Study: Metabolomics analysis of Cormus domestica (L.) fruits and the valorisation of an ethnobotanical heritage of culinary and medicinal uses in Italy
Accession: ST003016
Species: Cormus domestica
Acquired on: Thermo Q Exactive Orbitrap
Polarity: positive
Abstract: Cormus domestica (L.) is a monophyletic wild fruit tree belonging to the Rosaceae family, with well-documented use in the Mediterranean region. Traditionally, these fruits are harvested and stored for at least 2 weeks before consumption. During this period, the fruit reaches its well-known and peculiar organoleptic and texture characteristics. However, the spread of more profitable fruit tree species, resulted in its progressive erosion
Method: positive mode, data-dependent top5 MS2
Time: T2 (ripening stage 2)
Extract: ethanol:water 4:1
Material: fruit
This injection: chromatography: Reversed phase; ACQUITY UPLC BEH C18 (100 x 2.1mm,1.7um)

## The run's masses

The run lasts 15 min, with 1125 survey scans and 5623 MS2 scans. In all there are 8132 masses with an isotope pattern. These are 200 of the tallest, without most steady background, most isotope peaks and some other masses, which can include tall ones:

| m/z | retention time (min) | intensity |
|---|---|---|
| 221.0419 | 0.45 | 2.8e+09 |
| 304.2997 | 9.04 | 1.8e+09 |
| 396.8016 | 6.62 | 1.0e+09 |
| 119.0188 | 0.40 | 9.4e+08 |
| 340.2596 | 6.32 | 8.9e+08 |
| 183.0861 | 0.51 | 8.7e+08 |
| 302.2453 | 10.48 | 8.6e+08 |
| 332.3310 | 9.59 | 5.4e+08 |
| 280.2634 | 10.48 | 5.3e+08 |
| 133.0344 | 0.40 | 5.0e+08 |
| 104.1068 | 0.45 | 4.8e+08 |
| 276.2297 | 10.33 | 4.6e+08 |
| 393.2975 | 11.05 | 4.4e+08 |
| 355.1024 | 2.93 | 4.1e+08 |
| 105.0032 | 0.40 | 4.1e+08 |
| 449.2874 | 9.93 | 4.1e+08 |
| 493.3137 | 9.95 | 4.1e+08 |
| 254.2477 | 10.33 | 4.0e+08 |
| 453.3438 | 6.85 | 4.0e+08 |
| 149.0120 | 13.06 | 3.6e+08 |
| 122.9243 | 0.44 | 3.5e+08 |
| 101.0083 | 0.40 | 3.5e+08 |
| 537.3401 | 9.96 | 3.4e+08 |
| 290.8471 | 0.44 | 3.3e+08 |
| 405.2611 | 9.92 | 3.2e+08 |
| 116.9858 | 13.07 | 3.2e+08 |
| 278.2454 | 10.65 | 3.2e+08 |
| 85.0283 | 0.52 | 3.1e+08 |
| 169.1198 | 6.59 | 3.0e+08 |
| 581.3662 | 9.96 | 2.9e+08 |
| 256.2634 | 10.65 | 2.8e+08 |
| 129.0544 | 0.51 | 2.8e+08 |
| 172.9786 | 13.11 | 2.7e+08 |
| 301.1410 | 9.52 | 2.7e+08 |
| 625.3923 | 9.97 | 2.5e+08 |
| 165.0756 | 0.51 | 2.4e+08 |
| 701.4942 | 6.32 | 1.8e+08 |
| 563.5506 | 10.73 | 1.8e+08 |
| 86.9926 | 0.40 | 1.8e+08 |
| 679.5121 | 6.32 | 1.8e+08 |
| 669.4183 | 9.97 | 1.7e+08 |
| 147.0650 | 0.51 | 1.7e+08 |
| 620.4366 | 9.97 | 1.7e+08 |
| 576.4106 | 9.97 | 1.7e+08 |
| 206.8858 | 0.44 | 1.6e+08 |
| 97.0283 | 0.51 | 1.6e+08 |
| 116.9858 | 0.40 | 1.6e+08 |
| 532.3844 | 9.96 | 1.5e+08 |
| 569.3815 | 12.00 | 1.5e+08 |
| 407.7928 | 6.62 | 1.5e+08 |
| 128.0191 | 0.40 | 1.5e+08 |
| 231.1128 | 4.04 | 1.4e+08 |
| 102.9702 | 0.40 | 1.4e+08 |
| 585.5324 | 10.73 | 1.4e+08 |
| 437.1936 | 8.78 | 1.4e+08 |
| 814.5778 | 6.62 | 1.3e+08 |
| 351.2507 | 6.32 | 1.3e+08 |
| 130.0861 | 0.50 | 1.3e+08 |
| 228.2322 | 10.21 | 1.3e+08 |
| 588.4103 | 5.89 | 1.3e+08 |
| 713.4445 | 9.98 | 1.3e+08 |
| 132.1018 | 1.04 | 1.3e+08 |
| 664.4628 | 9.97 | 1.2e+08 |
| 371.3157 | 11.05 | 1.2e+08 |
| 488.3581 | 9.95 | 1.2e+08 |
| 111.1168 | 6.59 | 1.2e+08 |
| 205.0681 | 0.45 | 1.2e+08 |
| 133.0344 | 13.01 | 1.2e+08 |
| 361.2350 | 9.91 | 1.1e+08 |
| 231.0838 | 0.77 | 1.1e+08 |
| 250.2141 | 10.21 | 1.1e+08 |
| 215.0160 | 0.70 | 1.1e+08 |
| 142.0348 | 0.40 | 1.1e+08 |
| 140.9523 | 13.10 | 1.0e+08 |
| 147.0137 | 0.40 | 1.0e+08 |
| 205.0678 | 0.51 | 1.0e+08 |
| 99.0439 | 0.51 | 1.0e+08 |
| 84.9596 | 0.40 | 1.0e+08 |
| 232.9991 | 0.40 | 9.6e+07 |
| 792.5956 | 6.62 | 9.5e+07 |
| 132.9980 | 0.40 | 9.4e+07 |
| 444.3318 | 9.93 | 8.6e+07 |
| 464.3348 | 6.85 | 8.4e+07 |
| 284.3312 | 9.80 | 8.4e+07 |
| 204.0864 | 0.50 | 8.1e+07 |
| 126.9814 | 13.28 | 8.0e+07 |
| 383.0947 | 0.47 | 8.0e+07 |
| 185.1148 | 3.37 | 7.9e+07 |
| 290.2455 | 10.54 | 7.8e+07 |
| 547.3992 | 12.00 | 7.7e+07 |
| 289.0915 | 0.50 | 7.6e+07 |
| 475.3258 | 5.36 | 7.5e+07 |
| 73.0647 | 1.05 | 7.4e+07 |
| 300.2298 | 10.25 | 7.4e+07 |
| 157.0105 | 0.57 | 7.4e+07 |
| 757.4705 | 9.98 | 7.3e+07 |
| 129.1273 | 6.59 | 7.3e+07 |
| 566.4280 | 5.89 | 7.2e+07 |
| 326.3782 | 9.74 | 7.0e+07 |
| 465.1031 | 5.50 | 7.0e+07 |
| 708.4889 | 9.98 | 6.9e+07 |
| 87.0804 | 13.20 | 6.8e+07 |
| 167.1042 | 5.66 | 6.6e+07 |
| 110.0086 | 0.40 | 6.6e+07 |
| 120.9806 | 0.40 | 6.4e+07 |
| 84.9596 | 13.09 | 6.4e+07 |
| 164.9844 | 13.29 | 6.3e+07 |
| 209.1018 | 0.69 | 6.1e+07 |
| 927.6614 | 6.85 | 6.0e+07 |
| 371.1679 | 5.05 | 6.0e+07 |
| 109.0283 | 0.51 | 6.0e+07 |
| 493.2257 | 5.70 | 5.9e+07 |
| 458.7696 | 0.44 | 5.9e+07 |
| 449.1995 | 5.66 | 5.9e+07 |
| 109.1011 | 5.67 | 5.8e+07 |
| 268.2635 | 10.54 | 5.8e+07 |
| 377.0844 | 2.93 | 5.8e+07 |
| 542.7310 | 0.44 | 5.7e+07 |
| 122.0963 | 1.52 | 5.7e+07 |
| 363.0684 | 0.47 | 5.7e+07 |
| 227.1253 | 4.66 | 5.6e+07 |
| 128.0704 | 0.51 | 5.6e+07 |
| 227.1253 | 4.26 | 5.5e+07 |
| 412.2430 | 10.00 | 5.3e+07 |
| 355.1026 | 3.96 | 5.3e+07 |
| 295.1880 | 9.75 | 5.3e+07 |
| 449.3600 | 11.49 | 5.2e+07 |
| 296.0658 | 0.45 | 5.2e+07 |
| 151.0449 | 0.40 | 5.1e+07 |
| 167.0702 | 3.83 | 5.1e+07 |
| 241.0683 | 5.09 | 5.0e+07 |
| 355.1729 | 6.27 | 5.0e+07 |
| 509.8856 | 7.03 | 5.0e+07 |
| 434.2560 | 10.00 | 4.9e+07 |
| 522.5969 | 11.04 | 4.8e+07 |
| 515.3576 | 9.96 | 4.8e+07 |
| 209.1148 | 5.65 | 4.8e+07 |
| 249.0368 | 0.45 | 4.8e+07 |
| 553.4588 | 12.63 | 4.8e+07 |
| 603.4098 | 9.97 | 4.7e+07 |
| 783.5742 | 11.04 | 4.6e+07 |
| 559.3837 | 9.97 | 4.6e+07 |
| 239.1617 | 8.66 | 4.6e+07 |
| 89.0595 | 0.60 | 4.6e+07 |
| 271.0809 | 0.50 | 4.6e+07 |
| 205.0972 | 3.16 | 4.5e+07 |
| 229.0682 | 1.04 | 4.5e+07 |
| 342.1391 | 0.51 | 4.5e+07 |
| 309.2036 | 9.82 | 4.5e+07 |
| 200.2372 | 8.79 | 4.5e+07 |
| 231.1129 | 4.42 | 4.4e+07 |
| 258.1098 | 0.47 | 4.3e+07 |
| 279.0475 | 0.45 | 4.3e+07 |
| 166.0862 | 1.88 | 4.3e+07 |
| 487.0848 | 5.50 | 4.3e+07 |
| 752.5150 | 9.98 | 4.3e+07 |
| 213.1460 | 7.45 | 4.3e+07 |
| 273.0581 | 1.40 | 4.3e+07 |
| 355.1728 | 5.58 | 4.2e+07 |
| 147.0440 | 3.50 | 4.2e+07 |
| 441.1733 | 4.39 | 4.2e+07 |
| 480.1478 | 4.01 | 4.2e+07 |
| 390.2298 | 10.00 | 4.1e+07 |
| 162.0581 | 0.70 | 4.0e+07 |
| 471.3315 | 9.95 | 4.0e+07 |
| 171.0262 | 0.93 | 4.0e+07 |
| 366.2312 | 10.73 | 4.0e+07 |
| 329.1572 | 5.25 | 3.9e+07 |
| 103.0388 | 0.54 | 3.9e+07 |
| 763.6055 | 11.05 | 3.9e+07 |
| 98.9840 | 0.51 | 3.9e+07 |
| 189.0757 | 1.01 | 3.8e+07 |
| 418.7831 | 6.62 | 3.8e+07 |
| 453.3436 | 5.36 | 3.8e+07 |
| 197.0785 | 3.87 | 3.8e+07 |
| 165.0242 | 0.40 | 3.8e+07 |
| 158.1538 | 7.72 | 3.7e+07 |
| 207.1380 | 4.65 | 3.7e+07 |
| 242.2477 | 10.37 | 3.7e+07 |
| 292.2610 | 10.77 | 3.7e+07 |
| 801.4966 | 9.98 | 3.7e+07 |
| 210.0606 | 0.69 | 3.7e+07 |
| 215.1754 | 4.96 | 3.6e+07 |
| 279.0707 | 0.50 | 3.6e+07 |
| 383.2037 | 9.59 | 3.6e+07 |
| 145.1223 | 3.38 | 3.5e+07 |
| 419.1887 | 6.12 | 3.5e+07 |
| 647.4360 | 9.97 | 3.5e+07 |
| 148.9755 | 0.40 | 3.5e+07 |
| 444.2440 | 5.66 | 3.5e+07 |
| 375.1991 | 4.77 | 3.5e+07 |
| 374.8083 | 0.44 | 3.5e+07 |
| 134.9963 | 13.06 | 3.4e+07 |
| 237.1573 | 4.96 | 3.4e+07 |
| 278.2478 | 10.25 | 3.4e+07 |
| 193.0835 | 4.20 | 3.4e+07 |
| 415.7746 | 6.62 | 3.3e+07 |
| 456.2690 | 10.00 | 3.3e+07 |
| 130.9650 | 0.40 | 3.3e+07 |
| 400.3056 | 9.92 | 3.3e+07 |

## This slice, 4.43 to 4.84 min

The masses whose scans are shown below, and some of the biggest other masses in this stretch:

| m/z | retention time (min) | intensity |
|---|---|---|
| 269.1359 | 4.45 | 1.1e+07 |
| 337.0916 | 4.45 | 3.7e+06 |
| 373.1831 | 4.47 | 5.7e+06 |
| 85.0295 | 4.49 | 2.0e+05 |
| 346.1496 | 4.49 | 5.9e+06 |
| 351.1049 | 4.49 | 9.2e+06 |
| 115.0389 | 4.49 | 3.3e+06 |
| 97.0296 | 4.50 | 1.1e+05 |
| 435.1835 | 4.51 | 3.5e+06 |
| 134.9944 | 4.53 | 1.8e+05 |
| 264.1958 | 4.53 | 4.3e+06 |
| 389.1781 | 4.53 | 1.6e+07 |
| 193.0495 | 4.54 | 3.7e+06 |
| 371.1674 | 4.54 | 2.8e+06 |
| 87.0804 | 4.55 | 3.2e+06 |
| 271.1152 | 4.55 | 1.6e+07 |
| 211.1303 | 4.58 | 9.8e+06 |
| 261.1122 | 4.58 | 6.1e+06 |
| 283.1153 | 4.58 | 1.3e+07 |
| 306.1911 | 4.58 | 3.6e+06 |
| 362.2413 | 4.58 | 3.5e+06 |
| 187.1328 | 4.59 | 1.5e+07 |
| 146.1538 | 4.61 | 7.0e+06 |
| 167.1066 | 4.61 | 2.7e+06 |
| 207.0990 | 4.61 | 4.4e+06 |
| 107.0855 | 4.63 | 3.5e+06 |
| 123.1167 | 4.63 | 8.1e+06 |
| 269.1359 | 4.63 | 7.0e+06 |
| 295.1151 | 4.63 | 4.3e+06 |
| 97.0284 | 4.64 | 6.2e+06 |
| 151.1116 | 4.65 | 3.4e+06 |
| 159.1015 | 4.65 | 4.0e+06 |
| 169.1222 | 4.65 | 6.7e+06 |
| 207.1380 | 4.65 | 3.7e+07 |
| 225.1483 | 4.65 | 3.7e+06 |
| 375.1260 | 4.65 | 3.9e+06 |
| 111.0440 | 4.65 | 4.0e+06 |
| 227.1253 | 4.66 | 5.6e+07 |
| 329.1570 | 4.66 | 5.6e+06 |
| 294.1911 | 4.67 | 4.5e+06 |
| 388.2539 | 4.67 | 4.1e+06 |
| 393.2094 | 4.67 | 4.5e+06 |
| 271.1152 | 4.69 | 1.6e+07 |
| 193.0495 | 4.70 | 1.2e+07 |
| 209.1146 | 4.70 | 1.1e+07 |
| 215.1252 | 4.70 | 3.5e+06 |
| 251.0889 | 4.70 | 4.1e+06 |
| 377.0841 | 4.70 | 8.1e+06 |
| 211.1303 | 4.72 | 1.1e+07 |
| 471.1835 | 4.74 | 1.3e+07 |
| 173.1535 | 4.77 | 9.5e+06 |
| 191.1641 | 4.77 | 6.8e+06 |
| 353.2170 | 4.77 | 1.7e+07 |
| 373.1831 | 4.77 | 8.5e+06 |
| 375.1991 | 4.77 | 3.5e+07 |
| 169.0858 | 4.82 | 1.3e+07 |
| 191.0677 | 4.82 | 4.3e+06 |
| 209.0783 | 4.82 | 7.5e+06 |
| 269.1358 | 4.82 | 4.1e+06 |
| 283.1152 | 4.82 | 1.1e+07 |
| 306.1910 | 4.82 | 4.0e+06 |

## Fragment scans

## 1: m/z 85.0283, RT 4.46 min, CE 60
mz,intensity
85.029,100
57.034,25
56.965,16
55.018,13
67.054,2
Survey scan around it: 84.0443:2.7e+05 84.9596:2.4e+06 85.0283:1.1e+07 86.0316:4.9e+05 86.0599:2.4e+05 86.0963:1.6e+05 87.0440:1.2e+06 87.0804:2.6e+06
Composition C4H5O2+; not identified further. Estimated probability 0.99.
Peak assignments:
- 55.018: C3H3O+ (loss of CH2O)
- 57.034: C3H5O+ (loss of CO)
- 85.029: precursor

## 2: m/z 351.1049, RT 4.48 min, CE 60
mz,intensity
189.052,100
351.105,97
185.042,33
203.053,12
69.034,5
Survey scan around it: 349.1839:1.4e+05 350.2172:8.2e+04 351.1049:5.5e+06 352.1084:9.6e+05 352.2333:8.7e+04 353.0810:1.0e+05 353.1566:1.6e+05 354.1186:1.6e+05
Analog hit: 3-[4-methoxy-2-[(2S,3R,4S,5S,6R)-3,4,5-trihydroxy-6-(hydroxymethyl)oxan-2-yl]oxyphenyl]prop-2-enoic acid | COc1ccc(C=CC(=O)O)c(OC2OC(CO)C(O)C(O)C2O)c1 | [M+Na]+ | delta -27.9949 | -CO. 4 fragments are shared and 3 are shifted. Likely C15H20O8, observed as [M+Na]+. The formula is firmer than the structure.
Peak assignments:
- 69.034: C4H5O+
- 185.042: C6H10NaO5+
- 189.052: C9H10NaO3+
- 203.053: C6H12NaO6+
- 351.105: precursor

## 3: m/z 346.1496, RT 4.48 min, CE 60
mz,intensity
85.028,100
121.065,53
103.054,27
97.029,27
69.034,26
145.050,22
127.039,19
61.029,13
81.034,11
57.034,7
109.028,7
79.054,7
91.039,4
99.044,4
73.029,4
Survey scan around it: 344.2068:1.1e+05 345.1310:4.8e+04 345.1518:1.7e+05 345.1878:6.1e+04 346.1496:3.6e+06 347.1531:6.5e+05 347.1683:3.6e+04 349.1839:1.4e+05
Elutes with scan 2, and together they fit one molecule, C15H20O8, as [M+Na]+ there and [M+NH4]+ here. The ion is then C15H24NO8+.
Peak assignments:
- 57.034: C3H5O+
- 61.029: C2H5O2+
- 69.034: C4H5O+
- 73.029: C3H5O2+
- 79.054: C6H7+
- 81.034: C5H5O+
- 85.028: C4H5O2+
- 91.039: C3H7O3+
- 97.029: C5H5O2+
- 99.044: C5H7O2+
- 103.054: C8H7+
- 109.028: C6H5O2+
- 121.065: C8H9O+
- 127.039: C6H7O3+
- 145.050: C6H9O4+
Chance of each structure for C15H20O8 [M+NH4]+:
- 3-phenyllactyl-glucose, O=C(OC1OC(CO)C(O)C(O)C1O)C(O)Cc1ccccc1: 0.14
- O=C(O)C(Cc1ccccc1)OC1OC(CO)C(O)C(O)C1O (in silico): 0.06
- O=C(O)C(COC1OC(CO)C(O)C(O)C1O)c1ccccc1: 0.03
- other: 0.77

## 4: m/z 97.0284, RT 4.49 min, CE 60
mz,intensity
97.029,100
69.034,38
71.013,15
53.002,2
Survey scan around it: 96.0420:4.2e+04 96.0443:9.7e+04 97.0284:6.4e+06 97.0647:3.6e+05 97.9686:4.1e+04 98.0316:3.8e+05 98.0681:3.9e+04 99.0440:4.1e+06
Composition C5H5O2+; not identified further. Estimated probability 1.00.
Peak assignments:
- 53.002: C3HO+ (loss of C2H4O)
- 69.034: C4H5O+ (loss of CO)
- 71.013: C3H3O2+ (loss of C2H2)
- 97.029: precursor

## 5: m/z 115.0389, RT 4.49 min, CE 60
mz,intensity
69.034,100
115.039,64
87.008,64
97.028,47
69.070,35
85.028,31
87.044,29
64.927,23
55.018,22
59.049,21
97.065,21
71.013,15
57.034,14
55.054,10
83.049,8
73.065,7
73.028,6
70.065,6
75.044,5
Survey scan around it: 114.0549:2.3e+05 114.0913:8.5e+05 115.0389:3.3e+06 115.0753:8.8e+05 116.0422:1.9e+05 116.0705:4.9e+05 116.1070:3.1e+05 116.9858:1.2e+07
Composition C5H7O3+; not identified further. Estimated probability 1.00.
Peak assignments:
- 55.018: C3H3O+ (loss of C2H4O2)
- 57.034: C3H5O+ (loss of C2H2O2)
- 59.049: C3H7O+ (loss of C2O2)
- 69.034: C4H5O+ (loss of CH2O2)
- 71.013: C3H3O2+ (loss of C2H4O)
- 73.028: C3H5O2+ (loss of C2H2O)
- 85.028: C4H5O2+ (loss of CH2O)
- 87.008: C3H3O3+ (loss of C2H4)
- 87.044: C4H7O2+ (loss of CO)
- 97.028: C5H5O2+ (loss of H2O)
- 115.039: precursor

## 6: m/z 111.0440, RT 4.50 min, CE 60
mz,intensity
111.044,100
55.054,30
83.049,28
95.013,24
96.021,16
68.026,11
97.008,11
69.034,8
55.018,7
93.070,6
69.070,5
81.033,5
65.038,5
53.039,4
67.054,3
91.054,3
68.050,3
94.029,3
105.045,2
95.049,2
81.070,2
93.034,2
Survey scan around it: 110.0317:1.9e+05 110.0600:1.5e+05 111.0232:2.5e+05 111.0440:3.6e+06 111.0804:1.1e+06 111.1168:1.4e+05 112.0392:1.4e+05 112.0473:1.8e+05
Composition C6H7O2+; not identified further. Estimated probability 1.00.
Peak assignments:
- 53.039: C4H5+ (loss of C2H2O2)
- 55.018: C3H3O+ (loss of C3H4O)
- 55.054: C4H7+ (loss of C2O2)
- 65.038: C5H5+ (loss of CH2O2)
- 67.054: C5H7+ (loss of CO2)
- 69.034: C4H5O+ (loss of C2H2O)
- 81.033: C5H5O+ (loss of CH2O)
- 83.049: C5H7O+ (loss of CO)
- 93.034: C6H5O+ (loss of H2O)
- 95.013: C5H3O2+ (loss of CH4)
- 96.021: C5H4O2+•
- 111.044: precursor

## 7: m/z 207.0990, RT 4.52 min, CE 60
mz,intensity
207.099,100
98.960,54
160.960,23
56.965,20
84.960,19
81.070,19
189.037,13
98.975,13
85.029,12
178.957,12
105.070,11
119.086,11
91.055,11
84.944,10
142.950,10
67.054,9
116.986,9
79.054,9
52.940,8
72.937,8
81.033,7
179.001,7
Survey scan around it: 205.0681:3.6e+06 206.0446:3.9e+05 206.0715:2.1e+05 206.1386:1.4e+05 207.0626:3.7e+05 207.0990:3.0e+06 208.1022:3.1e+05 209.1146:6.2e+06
Tentative composition C10H16NaO3+. A better scan would help confirm this. Some main peaks are unassigned, so the spectrum may be mixed.

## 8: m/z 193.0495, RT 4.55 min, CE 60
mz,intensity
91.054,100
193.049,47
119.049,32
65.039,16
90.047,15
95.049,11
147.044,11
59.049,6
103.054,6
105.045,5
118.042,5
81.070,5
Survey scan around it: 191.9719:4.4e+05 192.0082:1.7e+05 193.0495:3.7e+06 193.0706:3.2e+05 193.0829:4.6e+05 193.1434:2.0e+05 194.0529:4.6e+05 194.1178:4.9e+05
Ion C10H9O4+, likely [M+H]+ of C10H8O4; structure open. Estimated probability 0.83.
Peak assignments:
- 65.039: C5H5+
- 90.047: C7H6+•
- 91.054: C7H7+
- 95.049: C6H7O+ (loss of C4H2O3)
- 103.054: C8H7+ (loss of C2H2O4)
- 119.049: C8H7O+ (loss of C2H2O3)
- 147.044: C9H7O2+ (loss of CH2O2)
- 193.049: precursor

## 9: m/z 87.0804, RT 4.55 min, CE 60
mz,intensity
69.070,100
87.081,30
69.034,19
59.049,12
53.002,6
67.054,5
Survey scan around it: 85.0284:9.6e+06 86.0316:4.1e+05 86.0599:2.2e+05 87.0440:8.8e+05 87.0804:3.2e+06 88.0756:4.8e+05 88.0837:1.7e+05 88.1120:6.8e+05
Ion C5H11O+, likely [M+H]+ of C5H10O; structure open. Estimated probability 0.99.
Peak assignments:
- 59.049: C3H7O+ (loss of C2H4)
- 69.070: C5H9+ (loss of H2O)
- 87.081: precursor
Chance of each structure for C5H10O [M+H]+:
- Cyclopentanol, OC1CCCC1: 0.25
- 2-Methyltetrahydrofuran, CC1CCCO1: 0.05
- Isoprenol, C=C(C)CCO: 0.04
- Tetrahydropyran, C1CCOCC1: 0.03
- other: 0.63

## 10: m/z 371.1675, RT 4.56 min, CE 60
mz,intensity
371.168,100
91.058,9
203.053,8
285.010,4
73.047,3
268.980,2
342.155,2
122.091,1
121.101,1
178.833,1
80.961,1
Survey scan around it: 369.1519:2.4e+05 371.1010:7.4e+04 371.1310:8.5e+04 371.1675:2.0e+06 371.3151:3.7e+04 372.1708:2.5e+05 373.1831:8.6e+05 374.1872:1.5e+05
Tentative composition C16H28NaO8+. This ion alone may not settle the call.

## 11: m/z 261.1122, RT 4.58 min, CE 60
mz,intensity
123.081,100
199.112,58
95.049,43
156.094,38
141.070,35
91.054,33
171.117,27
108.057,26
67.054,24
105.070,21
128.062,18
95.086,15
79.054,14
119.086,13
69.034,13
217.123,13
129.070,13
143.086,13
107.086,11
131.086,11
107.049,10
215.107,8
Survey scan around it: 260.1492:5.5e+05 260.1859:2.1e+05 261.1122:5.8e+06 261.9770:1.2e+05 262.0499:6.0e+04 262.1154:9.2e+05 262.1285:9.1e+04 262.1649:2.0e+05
Composition C15H17O4+; not identified further. Estimated probability 0.99.
Peak assignments:
- 67.054: C5H7+
- 69.034: C4H5O+
- 79.054: C6H7+
- 91.054: C7H7+
- 95.049: C6H7O+
- 95.086: C7H11+
- 105.070: C8H9+
- 107.049: C7H7O+
- 107.086: C8H11+
- 108.057: C7H8O+•
- 119.086: C9H11+
- 123.081: C8H11O+
- 128.062: C10H8+•
- 129.070: C10H9+
- 131.086: C10H11+
- 141.070: C11H9+
- 143.086: C11H11+
- 156.094: C12H12+•
- 171.117: C13H15+ (loss of C2H2O4)
- 199.112: C14H15O+ (loss of CH2O3)
- 215.107: C14H15O2+ (loss of CH2O2)
- 217.123: C14H17O2+ (loss of CO2)

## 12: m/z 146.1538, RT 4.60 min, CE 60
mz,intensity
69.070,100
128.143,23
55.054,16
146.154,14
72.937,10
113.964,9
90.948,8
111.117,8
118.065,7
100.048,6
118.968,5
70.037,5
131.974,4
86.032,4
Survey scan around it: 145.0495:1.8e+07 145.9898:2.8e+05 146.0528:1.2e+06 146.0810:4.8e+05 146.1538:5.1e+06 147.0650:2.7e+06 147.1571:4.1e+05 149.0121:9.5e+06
Ion C8H20NO+, likely [M+H]+ of C8H19NO; structure open. Estimated probability 0.96.
Peak assignments:
- 55.054: C4H7+
- 69.070: C5H9+
- 111.117: C8H15+ (loss of H2O + NH3)
- 128.143: C8H18N+ (loss of H2O)
- 146.154: precursor
Chance of each structure for C8H19NO [M+H]+:
- heptaminol, CC(N)CCCC(C)(C)O: 0.35
- 8-aminooctan-2-ol, CC(O)CCCCCCN: 0.21
- 8-aminooctan-3-ol, CCC(O)CCCCCN: 0.14
- 4-aminooctan-2-ol, CCCCC(N)CC(C)O: 0.03
- 1-aminooctan-4-ol, CCCCC(O)CCCN: 0.03
- other: 0.24

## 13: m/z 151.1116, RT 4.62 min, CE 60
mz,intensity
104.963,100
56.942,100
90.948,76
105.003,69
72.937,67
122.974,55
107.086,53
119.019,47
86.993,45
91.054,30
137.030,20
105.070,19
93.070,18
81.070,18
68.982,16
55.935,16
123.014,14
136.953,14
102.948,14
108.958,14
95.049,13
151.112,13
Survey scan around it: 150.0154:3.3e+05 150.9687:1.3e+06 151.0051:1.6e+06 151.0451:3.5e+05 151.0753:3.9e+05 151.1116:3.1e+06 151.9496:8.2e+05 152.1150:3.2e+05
Composition C10H15O+; not identified further. Some main peaks are unassigned, so the spectrum may be mixed. The spectrum may be mixed.

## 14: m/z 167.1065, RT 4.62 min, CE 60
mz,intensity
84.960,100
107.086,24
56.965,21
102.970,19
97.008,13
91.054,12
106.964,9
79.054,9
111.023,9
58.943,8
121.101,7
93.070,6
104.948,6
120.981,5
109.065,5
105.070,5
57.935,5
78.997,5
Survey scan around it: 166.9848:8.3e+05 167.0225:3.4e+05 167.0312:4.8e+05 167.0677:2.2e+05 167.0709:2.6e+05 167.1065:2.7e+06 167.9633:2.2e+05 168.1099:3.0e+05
Ion C10H15O2+, likely [M+H]+ of C10H14O2; structure open. Some main peaks are unassigned, so the spectrum may be mixed. The spectrum may be mixed.

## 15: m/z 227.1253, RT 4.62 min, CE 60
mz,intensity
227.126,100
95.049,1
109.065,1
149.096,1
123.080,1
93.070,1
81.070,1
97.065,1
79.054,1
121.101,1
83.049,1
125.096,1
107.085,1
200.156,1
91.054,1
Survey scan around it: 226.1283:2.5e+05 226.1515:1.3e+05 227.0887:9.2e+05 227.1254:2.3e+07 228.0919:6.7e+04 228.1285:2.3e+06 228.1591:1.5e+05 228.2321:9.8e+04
Ion C10H20NaO4+, likely [M+Na]+ of C10H20O4; structure open. A better scan would help confirm this. Estimated probability 0.86.
Peak assignments:
- 79.054: C6H7+
- 81.070: C6H9+
- 83.049: C5H7O+
- 91.054: C7H7+
- 93.070: C7H9+
- 95.049: C6H7O+
- 97.065: C6H9O+
- 107.085: C8H11+
- 109.065: C7H9O+
- 121.101: C9H13+
- 123.080: C8H11O+
- 125.096: C8H13O+
- 149.096: C10H13O+
- 227.126: precursor

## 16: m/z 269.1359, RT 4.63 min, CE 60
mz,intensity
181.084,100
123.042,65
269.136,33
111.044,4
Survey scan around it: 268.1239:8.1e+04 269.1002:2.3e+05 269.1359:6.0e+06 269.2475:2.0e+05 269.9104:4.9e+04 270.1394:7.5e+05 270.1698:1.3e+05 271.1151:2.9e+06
Tentative composition C12H22NaO5+. Estimated probability 0.67.
Peak assignments:
- 111.044: C6H7O2+
- 123.042: C5H8NaO2+
- 181.084: C8H14NaO3+ (loss of C4H8O2)
- 269.136: precursor

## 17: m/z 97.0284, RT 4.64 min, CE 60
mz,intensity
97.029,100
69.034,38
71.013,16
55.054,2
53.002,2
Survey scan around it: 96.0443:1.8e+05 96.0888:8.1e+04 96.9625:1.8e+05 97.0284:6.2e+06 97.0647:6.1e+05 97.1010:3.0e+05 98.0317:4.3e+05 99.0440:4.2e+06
Composition C5H5O2+; not identified further. Estimated probability 1.00.
Peak assignments:
- 53.002: C3HO+ (loss of C2H4O)
- 69.034: C4H5O+ (loss of CO)
- 71.013: C3H3O2+ (loss of C2H2)
- 97.029: precursor

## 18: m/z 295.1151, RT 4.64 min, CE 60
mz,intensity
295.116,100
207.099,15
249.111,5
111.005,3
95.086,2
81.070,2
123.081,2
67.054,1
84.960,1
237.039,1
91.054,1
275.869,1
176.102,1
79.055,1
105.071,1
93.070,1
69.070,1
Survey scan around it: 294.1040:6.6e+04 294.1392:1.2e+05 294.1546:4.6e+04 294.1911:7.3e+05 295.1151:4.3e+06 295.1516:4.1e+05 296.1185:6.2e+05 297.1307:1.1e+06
Ion C13H20NaO6+, likely [M+Na]+ of C13H20O6; structure open. Estimated probability 0.83.
Peak assignments:
- 67.054: C5H7+
- 69.070: C5H9+
- 79.055: C6H7+
- 81.070: C6H9+
- 91.054: C7H7+
- 93.070: C7H9+
- 95.086: C7H11+
- 105.071: C8H9+
- 111.005: C3H4NaO3+
- 123.081: C8H11O+
- 207.099: C10H16NaO3+ (loss of C3H4O3)
- 249.111: C12H18NaO4+ (loss of CH2O2)
- 295.116: precursor

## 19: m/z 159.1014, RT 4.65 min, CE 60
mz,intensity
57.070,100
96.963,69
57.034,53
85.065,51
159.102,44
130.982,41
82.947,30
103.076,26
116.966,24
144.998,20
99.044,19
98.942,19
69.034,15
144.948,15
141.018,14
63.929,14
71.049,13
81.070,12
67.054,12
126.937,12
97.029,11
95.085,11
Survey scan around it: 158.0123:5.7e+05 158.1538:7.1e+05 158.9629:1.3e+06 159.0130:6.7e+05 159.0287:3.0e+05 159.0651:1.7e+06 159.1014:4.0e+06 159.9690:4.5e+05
Ion C8H15O3+, likely [M+H]+ of C8H14O3; structure open. Estimated probability 0.83. The spectrum may be mixed.
Peak assignments:
- 57.034: C3H5O+
- 57.070: C4H9+
- 67.054: C5H7+ (loss of C3H8O3)
- 69.034: C4H5O+ (loss of C4H10O2)
- 71.049: C4H7O+ (loss of C4H8O2)
- 81.070: C6H9+ (loss of C2H6O3)
- 85.065: C5H9O+ (loss of C3H6O2)
- 95.085: C7H11+ (loss of CH2O2 + H2O)
- 97.029: C5H5O2+
- 99.044: C5H7O2+ (loss of C3H8O)
- 103.076: C5H11O2+ (loss of C3H4O)
- 159.102: precursor
Chance of each structure for C8H14O3 [M+H]+:
- 3-oxopropyl 3-methylbutanoate, CC(C)CC(=O)OCCC=O: 0.10
- other: 0.90

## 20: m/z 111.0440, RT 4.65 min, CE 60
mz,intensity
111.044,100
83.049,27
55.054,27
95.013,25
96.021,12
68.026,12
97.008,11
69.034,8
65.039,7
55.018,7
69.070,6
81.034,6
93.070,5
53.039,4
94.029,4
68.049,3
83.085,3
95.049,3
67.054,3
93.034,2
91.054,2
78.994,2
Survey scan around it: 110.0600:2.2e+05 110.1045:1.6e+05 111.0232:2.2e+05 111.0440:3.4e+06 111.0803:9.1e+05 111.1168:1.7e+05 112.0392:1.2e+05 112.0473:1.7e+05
Composition C6H7O2+; not identified further. Estimated probability 1.00.
Peak assignments:
- 53.039: C4H5+ (loss of C2H2O2)
- 55.018: C3H3O+ (loss of C3H4O)
- 55.054: C4H7+ (loss of C2O2)
- 65.039: C5H5+ (loss of CH2O2)
- 67.054: C5H7+ (loss of CO2)
- 69.034: C4H5O+ (loss of C2H2O)
- 81.034: C5H5O+ (loss of CH2O)
- 83.049: C5H7O+ (loss of CO)
- 93.034: C6H5O+ (loss of H2O)
- 95.013: C5H3O2+ (loss of CH4)
- 96.021: C5H4O2+•
- 111.044: precursor

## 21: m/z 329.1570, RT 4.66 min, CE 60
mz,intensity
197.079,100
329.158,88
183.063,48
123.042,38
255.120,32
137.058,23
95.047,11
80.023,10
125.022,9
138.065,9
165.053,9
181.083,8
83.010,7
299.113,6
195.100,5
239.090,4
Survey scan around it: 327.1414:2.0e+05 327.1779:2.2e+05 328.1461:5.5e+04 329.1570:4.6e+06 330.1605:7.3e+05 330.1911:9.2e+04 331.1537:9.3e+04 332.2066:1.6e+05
Ion C14H26NaO7+, likely [M+Na]+ of C14H26O7; structure open. Estimated probability 0.80.
Peak assignments:
- 83.010: C2H4NaO2+
- 95.047: C4H8NaO+
- 123.042: C5H8NaO2+
- 125.022: C4H6NaO3+
- 137.058: C6H10NaO2+
- 165.053: C7H10NaO3+
- 181.083: C8H14NaO3+
- 183.063: C7H12NaO4+
- 195.100: C9H16NaO3+
- 197.079: C8H14NaO4+
- 255.120: C11H20NaO5+ (loss of C3H6O2)
- 329.158: precursor

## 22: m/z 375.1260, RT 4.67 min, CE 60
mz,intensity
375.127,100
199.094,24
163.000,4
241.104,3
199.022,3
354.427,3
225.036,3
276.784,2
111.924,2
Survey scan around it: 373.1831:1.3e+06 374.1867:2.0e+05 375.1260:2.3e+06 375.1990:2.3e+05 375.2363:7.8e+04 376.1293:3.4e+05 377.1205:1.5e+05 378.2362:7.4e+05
Ion C14H24NaO10+, likely [M+Na]+ of C14H24O10; structure open. Estimated probability 0.97.
Peak assignments:
- 199.022: C6H8NaO6+
- 199.094: C8H16NaO4+
- 241.104: C10H18NaO5+
- 375.127: precursor

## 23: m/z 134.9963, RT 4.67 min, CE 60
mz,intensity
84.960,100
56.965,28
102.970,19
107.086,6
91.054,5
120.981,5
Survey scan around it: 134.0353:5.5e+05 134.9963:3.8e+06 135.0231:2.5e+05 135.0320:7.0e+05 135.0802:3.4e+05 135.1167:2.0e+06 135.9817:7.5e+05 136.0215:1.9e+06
Reads as calcium adduct ion (CaC2H7O4+). Estimated probability 0.78. The spectrum may be mixed.

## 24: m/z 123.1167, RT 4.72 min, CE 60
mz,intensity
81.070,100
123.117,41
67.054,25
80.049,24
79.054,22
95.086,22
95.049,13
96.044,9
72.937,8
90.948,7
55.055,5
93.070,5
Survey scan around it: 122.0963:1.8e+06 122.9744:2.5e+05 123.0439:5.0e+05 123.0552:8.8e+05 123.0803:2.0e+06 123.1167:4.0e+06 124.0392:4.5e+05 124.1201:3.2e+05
Composition C9H15+; not identified further. Estimated probability 1.00.
Peak assignments:
- 55.055: C4H7+ (loss of C5H8)
- 67.054: C5H7+ (loss of C4H8)
- 79.054: C6H7+ (loss of C3H8)
- 81.070: C6H9+ (loss of C3H6)
- 93.070: C7H9+ (loss of C2H6)
- 95.086: C7H11+ (loss of C2H4)
- 123.117: precursor

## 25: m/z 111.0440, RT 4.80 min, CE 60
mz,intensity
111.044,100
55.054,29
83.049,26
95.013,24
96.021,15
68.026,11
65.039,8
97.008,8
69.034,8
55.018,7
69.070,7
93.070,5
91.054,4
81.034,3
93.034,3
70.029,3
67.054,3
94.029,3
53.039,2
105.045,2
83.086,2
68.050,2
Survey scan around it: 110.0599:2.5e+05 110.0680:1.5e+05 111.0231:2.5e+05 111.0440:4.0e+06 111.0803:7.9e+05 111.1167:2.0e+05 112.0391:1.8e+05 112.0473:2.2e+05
Composition C6H7O2+; not identified further. Estimated probability 1.00.
Peak assignments:
- 53.039: C4H5+ (loss of C2H2O2)
- 55.018: C3H3O+ (loss of C3H4O)
- 55.054: C4H7+ (loss of C2O2)
- 65.039: C5H5+ (loss of CH2O2)
- 67.054: C5H7+ (loss of CO2)
- 69.034: C4H5O+ (loss of C2H2O)
- 81.034: C5H5O+ (loss of CH2O)
- 83.049: C5H7O+ (loss of CO)
- 93.034: C6H5O+ (loss of H2O)
- 95.013: C5H3O2+ (loss of CH4)
- 96.021: C5H4O2+•
- 111.044: precursor

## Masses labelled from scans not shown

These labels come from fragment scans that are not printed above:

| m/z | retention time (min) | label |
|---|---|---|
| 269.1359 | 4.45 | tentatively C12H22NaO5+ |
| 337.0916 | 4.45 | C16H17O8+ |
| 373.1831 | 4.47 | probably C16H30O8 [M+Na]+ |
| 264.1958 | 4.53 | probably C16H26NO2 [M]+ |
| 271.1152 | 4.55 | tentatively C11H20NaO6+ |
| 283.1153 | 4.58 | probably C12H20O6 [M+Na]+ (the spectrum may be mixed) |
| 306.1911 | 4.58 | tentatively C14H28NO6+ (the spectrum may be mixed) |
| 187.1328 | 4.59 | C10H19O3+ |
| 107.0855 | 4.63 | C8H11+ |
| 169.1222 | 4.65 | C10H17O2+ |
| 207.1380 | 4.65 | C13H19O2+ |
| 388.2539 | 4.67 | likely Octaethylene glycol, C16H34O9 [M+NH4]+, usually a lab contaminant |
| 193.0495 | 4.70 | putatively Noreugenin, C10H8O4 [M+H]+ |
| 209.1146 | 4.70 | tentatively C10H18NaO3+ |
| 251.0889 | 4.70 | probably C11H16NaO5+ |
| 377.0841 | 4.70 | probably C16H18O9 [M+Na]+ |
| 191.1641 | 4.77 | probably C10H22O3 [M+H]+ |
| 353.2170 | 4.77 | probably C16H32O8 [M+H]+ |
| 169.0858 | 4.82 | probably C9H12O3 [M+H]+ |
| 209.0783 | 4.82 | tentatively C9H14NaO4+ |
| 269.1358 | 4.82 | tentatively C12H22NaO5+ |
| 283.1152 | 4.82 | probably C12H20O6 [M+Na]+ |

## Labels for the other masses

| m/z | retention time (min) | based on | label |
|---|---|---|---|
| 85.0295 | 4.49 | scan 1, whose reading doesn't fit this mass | not assigned |
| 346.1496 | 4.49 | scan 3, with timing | probably [M+NH4]+ of the molecule that gives 351.1049 (C15H20O8) |
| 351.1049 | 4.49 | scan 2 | probably C15H20O8 [M+Na]+ |
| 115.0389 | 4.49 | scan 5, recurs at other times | C5H7O3+ (perhaps background, or a peak's tail) |
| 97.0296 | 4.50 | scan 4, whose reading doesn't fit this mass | not assigned |
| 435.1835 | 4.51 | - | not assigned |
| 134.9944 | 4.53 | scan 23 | probably a calcium adduct ion |
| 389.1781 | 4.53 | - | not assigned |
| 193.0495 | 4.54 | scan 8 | probably C10H8O4 [M+H]+ |
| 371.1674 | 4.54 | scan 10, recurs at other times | tentatively C16H28NaO8+ (perhaps background, or a peak's tail) |
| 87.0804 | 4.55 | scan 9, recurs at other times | probably C5H10O [M+H]+ (perhaps background, or a peak's tail) |
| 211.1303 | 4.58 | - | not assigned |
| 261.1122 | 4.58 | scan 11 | C15H17O4+ |
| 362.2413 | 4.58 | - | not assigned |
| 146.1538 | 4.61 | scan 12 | probably C8H19NO [M+H]+ |
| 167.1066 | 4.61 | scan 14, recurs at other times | probably C10H14O2 [M+H]+ (the spectrum may be mixed) (perhaps background, or a peak's tail) |
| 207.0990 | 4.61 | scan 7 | tentatively C10H16NaO3+ (the spectrum may be mixed) |
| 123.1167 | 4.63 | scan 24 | C9H15+ |
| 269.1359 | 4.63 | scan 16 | tentatively C12H22NaO5+ |
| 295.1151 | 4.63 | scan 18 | probably C13H20O6 [M+Na]+ |
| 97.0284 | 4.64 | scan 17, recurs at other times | C5H5O2+ (perhaps background, or a peak's tail) |
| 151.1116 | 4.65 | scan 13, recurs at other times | probably C10H15O+ (the spectrum may be mixed) (perhaps background, or a peak's tail) |
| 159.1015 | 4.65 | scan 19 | probably C8H14O3 [M+H]+ (the spectrum may be mixed) |
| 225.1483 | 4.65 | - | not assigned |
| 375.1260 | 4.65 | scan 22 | probably C14H24O10 [M+Na]+ |
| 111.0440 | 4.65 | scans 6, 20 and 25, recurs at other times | C6H7O2+ (perhaps background, or a peak's tail) |
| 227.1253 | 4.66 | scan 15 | probably C10H20O4 [M+Na]+ |
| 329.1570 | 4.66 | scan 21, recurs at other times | probably C14H26O7 [M+Na]+ (perhaps background, or a peak's tail) |
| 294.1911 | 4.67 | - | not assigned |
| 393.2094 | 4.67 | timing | probably [M+Na]+ of the molecule that gives 388.2539 (likely Octaethylene glycol), usually a lab contaminant |
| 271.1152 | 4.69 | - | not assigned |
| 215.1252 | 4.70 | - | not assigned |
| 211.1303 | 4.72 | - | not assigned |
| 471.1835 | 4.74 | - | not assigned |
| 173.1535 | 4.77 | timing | probably [M+H-H2O]+ of the molecule that gives 191.1641 (C10H22O3) |
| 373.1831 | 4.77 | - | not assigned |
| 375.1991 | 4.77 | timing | probably [M+Na]+ of the molecule that gives 353.2170 (C16H32O8) |
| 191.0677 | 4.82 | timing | probably [M+Na]+ of the molecule that gives 169.0858 (C9H12O3) |
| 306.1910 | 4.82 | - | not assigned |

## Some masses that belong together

- At 4.49 min, 2 masses probably come from one molecule, C15H20O8: 351.1049 [M+Na]+ and 346.1496 [M+NH4]+.
- At 4.67 min, 2 masses probably come from one molecule, likely Octaethylene glycol (C16H34O9), usually a lab contaminant: 388.2539 [M+NH4]+ and 393.2094 [M+Na]+.
- At 4.77 min, 2 masses probably come from one molecule, C16H32O8: 353.2170 [M+H]+ and 375.1991 [M+Na]+.
- At 4.77 min, 2 masses probably come from one molecule, C10H22O3: 191.1641 [M+H]+ and 173.1535 [M+H-H2O]+.
- At 4.82 min, 2 masses probably come from one molecule, C9H12O3: 169.0858 [M+H]+ and 191.0677 [M+Na]+.